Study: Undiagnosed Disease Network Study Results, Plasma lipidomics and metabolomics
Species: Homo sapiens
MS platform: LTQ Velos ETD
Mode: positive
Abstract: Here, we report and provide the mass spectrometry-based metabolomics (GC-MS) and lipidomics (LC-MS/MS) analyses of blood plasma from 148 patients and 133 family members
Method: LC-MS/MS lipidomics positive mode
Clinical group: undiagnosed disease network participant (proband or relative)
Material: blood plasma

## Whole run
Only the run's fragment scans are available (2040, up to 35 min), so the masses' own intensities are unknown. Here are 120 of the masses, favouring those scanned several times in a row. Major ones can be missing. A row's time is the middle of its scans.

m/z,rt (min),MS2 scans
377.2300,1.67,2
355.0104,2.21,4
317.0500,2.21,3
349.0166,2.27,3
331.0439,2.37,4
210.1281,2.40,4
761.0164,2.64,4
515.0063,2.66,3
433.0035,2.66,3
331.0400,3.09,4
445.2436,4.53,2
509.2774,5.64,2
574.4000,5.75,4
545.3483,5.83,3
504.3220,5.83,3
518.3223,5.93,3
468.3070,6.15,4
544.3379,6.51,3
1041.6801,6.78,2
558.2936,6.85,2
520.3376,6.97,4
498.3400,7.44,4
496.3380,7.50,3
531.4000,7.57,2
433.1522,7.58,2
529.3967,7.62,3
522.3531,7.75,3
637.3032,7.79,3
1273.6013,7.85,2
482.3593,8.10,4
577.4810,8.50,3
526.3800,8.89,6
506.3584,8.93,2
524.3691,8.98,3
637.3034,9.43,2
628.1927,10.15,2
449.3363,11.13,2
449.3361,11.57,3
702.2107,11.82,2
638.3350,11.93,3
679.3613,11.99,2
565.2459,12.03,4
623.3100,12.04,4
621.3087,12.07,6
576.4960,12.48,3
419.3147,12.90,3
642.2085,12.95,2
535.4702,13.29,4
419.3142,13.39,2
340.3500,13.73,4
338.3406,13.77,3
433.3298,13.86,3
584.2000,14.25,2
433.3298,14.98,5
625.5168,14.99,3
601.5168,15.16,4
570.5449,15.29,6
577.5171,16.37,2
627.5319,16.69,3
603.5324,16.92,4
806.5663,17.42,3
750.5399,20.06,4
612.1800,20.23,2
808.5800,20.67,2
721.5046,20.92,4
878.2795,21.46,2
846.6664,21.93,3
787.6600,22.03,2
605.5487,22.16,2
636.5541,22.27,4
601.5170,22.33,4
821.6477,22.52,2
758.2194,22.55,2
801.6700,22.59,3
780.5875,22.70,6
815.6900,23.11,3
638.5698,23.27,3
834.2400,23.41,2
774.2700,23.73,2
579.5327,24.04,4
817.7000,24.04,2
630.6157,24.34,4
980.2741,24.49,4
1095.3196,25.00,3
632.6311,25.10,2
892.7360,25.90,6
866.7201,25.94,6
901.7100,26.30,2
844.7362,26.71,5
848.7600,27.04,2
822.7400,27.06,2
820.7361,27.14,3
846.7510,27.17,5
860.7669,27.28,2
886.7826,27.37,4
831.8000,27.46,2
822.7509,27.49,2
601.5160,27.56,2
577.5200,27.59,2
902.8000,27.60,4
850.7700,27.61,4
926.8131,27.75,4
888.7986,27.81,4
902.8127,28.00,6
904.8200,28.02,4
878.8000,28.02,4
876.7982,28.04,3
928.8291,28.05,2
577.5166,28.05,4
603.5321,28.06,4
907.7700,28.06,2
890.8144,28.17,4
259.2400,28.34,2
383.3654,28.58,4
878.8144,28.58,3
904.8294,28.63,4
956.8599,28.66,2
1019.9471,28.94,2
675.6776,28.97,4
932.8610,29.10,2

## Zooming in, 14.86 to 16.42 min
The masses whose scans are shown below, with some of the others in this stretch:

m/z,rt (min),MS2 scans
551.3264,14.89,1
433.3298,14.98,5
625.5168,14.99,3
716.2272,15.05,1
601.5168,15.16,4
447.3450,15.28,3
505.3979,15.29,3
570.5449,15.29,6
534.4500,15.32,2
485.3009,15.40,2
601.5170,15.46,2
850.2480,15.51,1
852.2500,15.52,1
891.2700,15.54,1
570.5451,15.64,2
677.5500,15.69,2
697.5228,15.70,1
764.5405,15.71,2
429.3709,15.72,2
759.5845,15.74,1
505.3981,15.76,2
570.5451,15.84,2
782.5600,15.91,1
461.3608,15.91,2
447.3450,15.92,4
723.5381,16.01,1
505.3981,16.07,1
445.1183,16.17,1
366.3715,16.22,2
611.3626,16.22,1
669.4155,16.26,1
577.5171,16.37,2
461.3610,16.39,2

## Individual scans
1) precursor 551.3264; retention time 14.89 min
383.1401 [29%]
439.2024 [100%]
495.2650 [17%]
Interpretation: [M+H]+ of C34H47O4P; best candidate, uncertain: bis(2,4-ditert-butylphenyl) phenyl phosphate, CC(C)(C)c1ccc(OP(=O)(Oc2ccccc2)Oc2ccc(C(C)(C)C)cc2C(C)(C)C)c(C(C)(C)C)c1. (p = 0.55). Class: Organic phosphoric acids and derivatives.
Peak assignments:
383.1401 C22H24O4P+
439.2024 C26H32O4P+
495.2650 C30H40O4P+ (C4H8 lost)
Candidates for C34H47O4P [M+H]+, with the chance of each:
bis(2,4-ditert-butylphenyl) phenyl phosphate, CC(C)(C)c1ccc(OP(=O)(Oc2ccccc2)Oc2ccc(C(C)(C)C)cc2C(C)(C)C)c(C(C)(C)C)c1, p=55%
other, p=45%

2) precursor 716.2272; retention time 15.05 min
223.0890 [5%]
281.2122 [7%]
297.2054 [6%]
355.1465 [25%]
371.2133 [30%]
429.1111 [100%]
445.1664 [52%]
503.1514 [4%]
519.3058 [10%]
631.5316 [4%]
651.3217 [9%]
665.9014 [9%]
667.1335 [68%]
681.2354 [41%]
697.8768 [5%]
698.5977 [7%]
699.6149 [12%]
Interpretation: Likely siloxane background ion. A better scan would help confirm this. (p = 0.93)

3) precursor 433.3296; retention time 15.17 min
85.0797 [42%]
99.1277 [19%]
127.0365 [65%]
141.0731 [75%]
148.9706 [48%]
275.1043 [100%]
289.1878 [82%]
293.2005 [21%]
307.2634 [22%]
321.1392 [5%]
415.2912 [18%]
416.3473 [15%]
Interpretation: Tentative composition C27H45O4+. A better scan would help confirm this. Some main peaks are unassigned, so the spectrum may be mixed.

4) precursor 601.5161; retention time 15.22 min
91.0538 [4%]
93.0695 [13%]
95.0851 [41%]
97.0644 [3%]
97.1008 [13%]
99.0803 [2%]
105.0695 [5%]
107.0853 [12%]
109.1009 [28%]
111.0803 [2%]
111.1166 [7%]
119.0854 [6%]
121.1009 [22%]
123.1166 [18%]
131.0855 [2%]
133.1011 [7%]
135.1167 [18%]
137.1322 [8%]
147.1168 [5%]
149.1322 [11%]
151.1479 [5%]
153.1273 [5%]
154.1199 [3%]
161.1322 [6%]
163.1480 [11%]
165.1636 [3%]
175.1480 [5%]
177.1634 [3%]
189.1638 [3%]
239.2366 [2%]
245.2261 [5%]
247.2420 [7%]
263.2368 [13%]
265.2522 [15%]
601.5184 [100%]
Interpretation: Ion C39H69O4+, likely [M+H-H2O]+ of C39H70O5; structure open. (p = 0.83).
Peak assignments:
91.0538 C7H7+
93.0695 C7H9+
95.0851 C7H11+
97.0644 C6H9O+
97.1008 C7H13+
99.0803 C6H11O+
105.0695 C8H9+
107.0853 C8H11+
109.1009 C8H13+
111.0803 C7H11O+
111.1166 C8H15+
119.0854 C9H11+
121.1009 C9H13+
123.1166 C9H15+
131.0855 C10H11+
133.1011 C10H13+
135.1167 C10H15+
137.1322 C10H17+
147.1168 C11H15+
149.1322 C11H17+
151.1479 C11H19+
153.1273 C10H17O+
161.1322 C12H17+
163.1480 C12H19+
165.1636 C12H21+
175.1480 C13H19+
177.1634 C13H21+
189.1638 C14H21+
239.2366 C16H31O+
245.2261 C18H29+
247.2420 C18H31+
263.2368 C18H31O+
265.2522 C18H33O+
601.5184 C39H69O4+ (precursor)

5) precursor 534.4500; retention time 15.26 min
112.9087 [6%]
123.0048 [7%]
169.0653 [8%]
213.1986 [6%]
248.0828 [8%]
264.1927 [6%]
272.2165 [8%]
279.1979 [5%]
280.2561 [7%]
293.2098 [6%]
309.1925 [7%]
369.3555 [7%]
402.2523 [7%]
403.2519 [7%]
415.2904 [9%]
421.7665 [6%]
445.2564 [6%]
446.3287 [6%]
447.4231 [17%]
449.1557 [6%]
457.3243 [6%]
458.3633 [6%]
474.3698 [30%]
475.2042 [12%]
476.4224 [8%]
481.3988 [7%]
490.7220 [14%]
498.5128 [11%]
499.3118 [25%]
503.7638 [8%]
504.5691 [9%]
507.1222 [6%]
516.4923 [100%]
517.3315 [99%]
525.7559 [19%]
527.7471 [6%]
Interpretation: Tentative composition C33H60NO4+. A better scan would help confirm this. Some main peaks are unassigned, so the spectrum may be mixed.

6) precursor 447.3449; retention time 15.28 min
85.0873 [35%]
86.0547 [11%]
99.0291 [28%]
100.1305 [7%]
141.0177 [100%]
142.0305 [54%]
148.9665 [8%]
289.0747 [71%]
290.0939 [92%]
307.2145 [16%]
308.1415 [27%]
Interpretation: Tentative composition C28H47O4+. Some main peaks are unassigned, so the spectrum may be mixed.

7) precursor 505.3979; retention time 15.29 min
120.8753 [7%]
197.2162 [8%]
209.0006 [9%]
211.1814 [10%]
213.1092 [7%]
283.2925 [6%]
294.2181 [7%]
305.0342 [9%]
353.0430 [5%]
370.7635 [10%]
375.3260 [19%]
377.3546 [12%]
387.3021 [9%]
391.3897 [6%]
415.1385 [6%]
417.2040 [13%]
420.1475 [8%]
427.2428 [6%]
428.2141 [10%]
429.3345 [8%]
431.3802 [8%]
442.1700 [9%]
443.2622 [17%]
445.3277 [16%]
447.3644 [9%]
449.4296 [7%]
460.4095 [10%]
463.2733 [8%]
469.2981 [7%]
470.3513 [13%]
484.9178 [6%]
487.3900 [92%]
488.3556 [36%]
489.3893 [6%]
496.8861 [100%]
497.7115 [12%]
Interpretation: Tentative composition C30H53N2O4+.

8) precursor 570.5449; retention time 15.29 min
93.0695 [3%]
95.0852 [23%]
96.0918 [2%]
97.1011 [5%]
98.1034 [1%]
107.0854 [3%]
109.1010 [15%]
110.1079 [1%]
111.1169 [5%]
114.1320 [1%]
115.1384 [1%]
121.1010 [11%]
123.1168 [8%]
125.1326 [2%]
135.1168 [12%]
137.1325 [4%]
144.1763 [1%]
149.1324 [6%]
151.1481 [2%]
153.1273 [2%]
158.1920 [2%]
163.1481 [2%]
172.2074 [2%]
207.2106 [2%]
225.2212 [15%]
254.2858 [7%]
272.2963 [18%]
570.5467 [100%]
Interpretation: By mass alone: 163.1481 C12H19+, 153.1273 C10H17O+, 151.1481 C11H19+, 149.1324 C11H17+, 137.1325 C10H17+, 135.1168 C10H15+, 125.1326 C9H17+, 123.1168 C9H15+, 121.1010 C9H13+, 111.1169 C8H15+, 109.1010 C8H13+, 107.0854 C8H11+, 97.1011 C7H13+, 95.0852 C7H11+, 93.0695 C7H9+.

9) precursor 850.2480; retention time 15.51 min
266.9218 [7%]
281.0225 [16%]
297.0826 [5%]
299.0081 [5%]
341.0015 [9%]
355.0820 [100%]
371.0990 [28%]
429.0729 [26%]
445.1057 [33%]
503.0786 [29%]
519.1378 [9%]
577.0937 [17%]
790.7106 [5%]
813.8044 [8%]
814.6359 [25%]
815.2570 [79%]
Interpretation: Likely siloxane background ion. A better scan would help confirm this. (p = 0.93)

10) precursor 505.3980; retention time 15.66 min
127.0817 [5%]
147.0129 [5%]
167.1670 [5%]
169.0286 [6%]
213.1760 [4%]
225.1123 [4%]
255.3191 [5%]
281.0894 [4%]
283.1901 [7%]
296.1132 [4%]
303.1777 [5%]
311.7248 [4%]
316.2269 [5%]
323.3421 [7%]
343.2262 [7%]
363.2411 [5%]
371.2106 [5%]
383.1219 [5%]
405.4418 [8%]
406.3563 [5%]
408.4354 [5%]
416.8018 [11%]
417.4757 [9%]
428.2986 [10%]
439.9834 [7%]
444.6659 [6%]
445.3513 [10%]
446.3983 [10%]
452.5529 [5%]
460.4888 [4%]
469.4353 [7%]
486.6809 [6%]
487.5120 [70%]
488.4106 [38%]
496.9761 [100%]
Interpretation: Tentative composition C30H53N2O4+. A better scan would help confirm this. Some main peaks are unassigned, so the spectrum may be mixed.

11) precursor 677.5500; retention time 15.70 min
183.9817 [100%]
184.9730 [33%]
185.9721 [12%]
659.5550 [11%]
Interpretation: Likely inorganic or metal-containing ion. (p = 0.80)

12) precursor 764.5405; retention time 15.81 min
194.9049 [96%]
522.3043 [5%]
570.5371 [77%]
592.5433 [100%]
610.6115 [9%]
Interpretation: Tentative composition C40H79NO10P+. A better scan would help confirm this. (p = 0.71).
Peak assignments:
592.5433 C34H75NO4P+

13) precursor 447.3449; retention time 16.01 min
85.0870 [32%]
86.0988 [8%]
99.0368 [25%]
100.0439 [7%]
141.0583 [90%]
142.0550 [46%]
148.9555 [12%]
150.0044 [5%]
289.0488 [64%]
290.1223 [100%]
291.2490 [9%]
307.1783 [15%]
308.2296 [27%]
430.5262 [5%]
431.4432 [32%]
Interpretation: Tentative composition C28H47O4+. A better scan would help confirm this. Some main peaks are unassigned, so the spectrum may be mixed.

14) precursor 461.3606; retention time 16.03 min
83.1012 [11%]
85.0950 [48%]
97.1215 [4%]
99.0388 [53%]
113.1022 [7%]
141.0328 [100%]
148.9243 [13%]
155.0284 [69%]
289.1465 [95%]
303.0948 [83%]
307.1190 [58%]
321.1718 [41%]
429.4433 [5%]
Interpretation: Tentative composition C29H49O4+. A better scan would help confirm this. Some main peaks are unassigned, so the spectrum may be mixed.

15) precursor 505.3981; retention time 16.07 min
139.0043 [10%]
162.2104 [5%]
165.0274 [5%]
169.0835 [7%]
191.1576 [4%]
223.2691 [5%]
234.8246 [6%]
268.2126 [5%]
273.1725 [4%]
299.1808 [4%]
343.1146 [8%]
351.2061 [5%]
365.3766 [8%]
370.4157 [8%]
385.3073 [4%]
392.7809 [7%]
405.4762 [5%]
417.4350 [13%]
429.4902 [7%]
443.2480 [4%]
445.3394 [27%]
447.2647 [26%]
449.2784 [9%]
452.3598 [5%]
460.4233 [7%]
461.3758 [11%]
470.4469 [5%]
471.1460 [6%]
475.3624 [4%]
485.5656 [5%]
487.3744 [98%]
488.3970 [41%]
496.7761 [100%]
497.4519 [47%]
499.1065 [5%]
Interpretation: Tentative composition C30H53N2O4+. A better scan would help confirm this. Some main peaks are unassigned, so the spectrum may be mixed.

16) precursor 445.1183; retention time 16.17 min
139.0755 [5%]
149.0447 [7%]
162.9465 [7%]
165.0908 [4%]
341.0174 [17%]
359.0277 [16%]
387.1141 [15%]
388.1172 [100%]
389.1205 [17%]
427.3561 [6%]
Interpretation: Likely metal adduct ion. (p = 0.52)

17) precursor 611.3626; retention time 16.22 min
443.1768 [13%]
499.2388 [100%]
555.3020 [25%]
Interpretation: Tentative composition C40H52O3P+. (p = 0.66). Class: Benzene and substituted derivatives.
Peak assignments:
443.1768 C28H28O3P+
499.2388 C32H36O3P+
555.3020 C36H44O3P+ (C4H8 lost)
Candidates for C40H51O3P [M+H]+, with the chance of each:
CC(C)(C)c1ccc(OP(Oc2ccc(-c3ccccc3)cc2)Oc2ccc(C(C)(C)C)cc2C(C)(C)C)c(C(C)(C)C)c1 (in silico), p=10%
other, p=90%

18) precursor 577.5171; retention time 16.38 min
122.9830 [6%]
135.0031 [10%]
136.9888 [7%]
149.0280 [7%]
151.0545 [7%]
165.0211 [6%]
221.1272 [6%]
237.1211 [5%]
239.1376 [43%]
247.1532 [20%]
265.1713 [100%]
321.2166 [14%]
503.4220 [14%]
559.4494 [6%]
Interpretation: The ion is C37H69O4+. A better scan would help confirm this. Some main peaks are unassigned, so the spectrum may be mixed.

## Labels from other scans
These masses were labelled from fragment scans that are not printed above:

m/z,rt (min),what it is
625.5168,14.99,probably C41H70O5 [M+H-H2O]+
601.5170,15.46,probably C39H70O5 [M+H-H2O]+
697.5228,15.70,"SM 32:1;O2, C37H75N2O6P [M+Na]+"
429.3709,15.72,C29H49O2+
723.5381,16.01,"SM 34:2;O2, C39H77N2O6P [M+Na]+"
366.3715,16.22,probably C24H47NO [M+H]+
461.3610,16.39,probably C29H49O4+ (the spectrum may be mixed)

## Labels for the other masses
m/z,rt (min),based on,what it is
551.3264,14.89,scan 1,"tentatively bis(2,4-ditert-butylphenyl) phenyl phosphate, C34H47O4P [M+H]+, usually a lab contaminant"
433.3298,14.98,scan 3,tentatively C27H45O4+ (the spectrum may be mixed)
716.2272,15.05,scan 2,probably a siloxane background ion
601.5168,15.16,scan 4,probably C39H70O5 [M+H-H2O]+
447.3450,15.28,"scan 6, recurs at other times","tentatively C28H47O4+ (the spectrum may be mixed) (perhaps background, or a peak's tail)"
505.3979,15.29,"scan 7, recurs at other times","tentatively C30H53N2O4+ (perhaps background, or a peak's tail)"
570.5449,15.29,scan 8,unknown
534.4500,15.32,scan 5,tentatively C33H60NO4+ (the spectrum may be mixed)
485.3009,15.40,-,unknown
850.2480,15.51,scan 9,probably a siloxane background ion
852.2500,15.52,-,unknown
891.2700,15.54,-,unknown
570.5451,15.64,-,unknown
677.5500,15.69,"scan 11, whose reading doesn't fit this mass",unknown
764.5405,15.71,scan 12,tentatively C40H79NO10P+
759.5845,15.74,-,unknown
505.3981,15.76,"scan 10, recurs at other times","tentatively C30H53N2O4+ (the spectrum may be mixed) (perhaps background, or a peak's tail)"
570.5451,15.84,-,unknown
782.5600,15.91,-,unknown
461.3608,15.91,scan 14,tentatively C29H49O4+ (the spectrum may be mixed)
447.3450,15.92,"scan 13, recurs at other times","tentatively C28H47O4+ (the spectrum may be mixed) (perhaps background, or a peak's tail)"
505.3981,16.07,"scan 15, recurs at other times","tentatively C30H53N2O4+ (the spectrum may be mixed) (perhaps background, or a peak's tail)"
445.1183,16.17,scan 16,probably a metal adduct ion
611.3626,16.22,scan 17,tentatively C40H52O3P+
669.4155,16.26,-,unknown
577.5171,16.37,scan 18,probably C37H69O4+ (the spectrum may be mixed)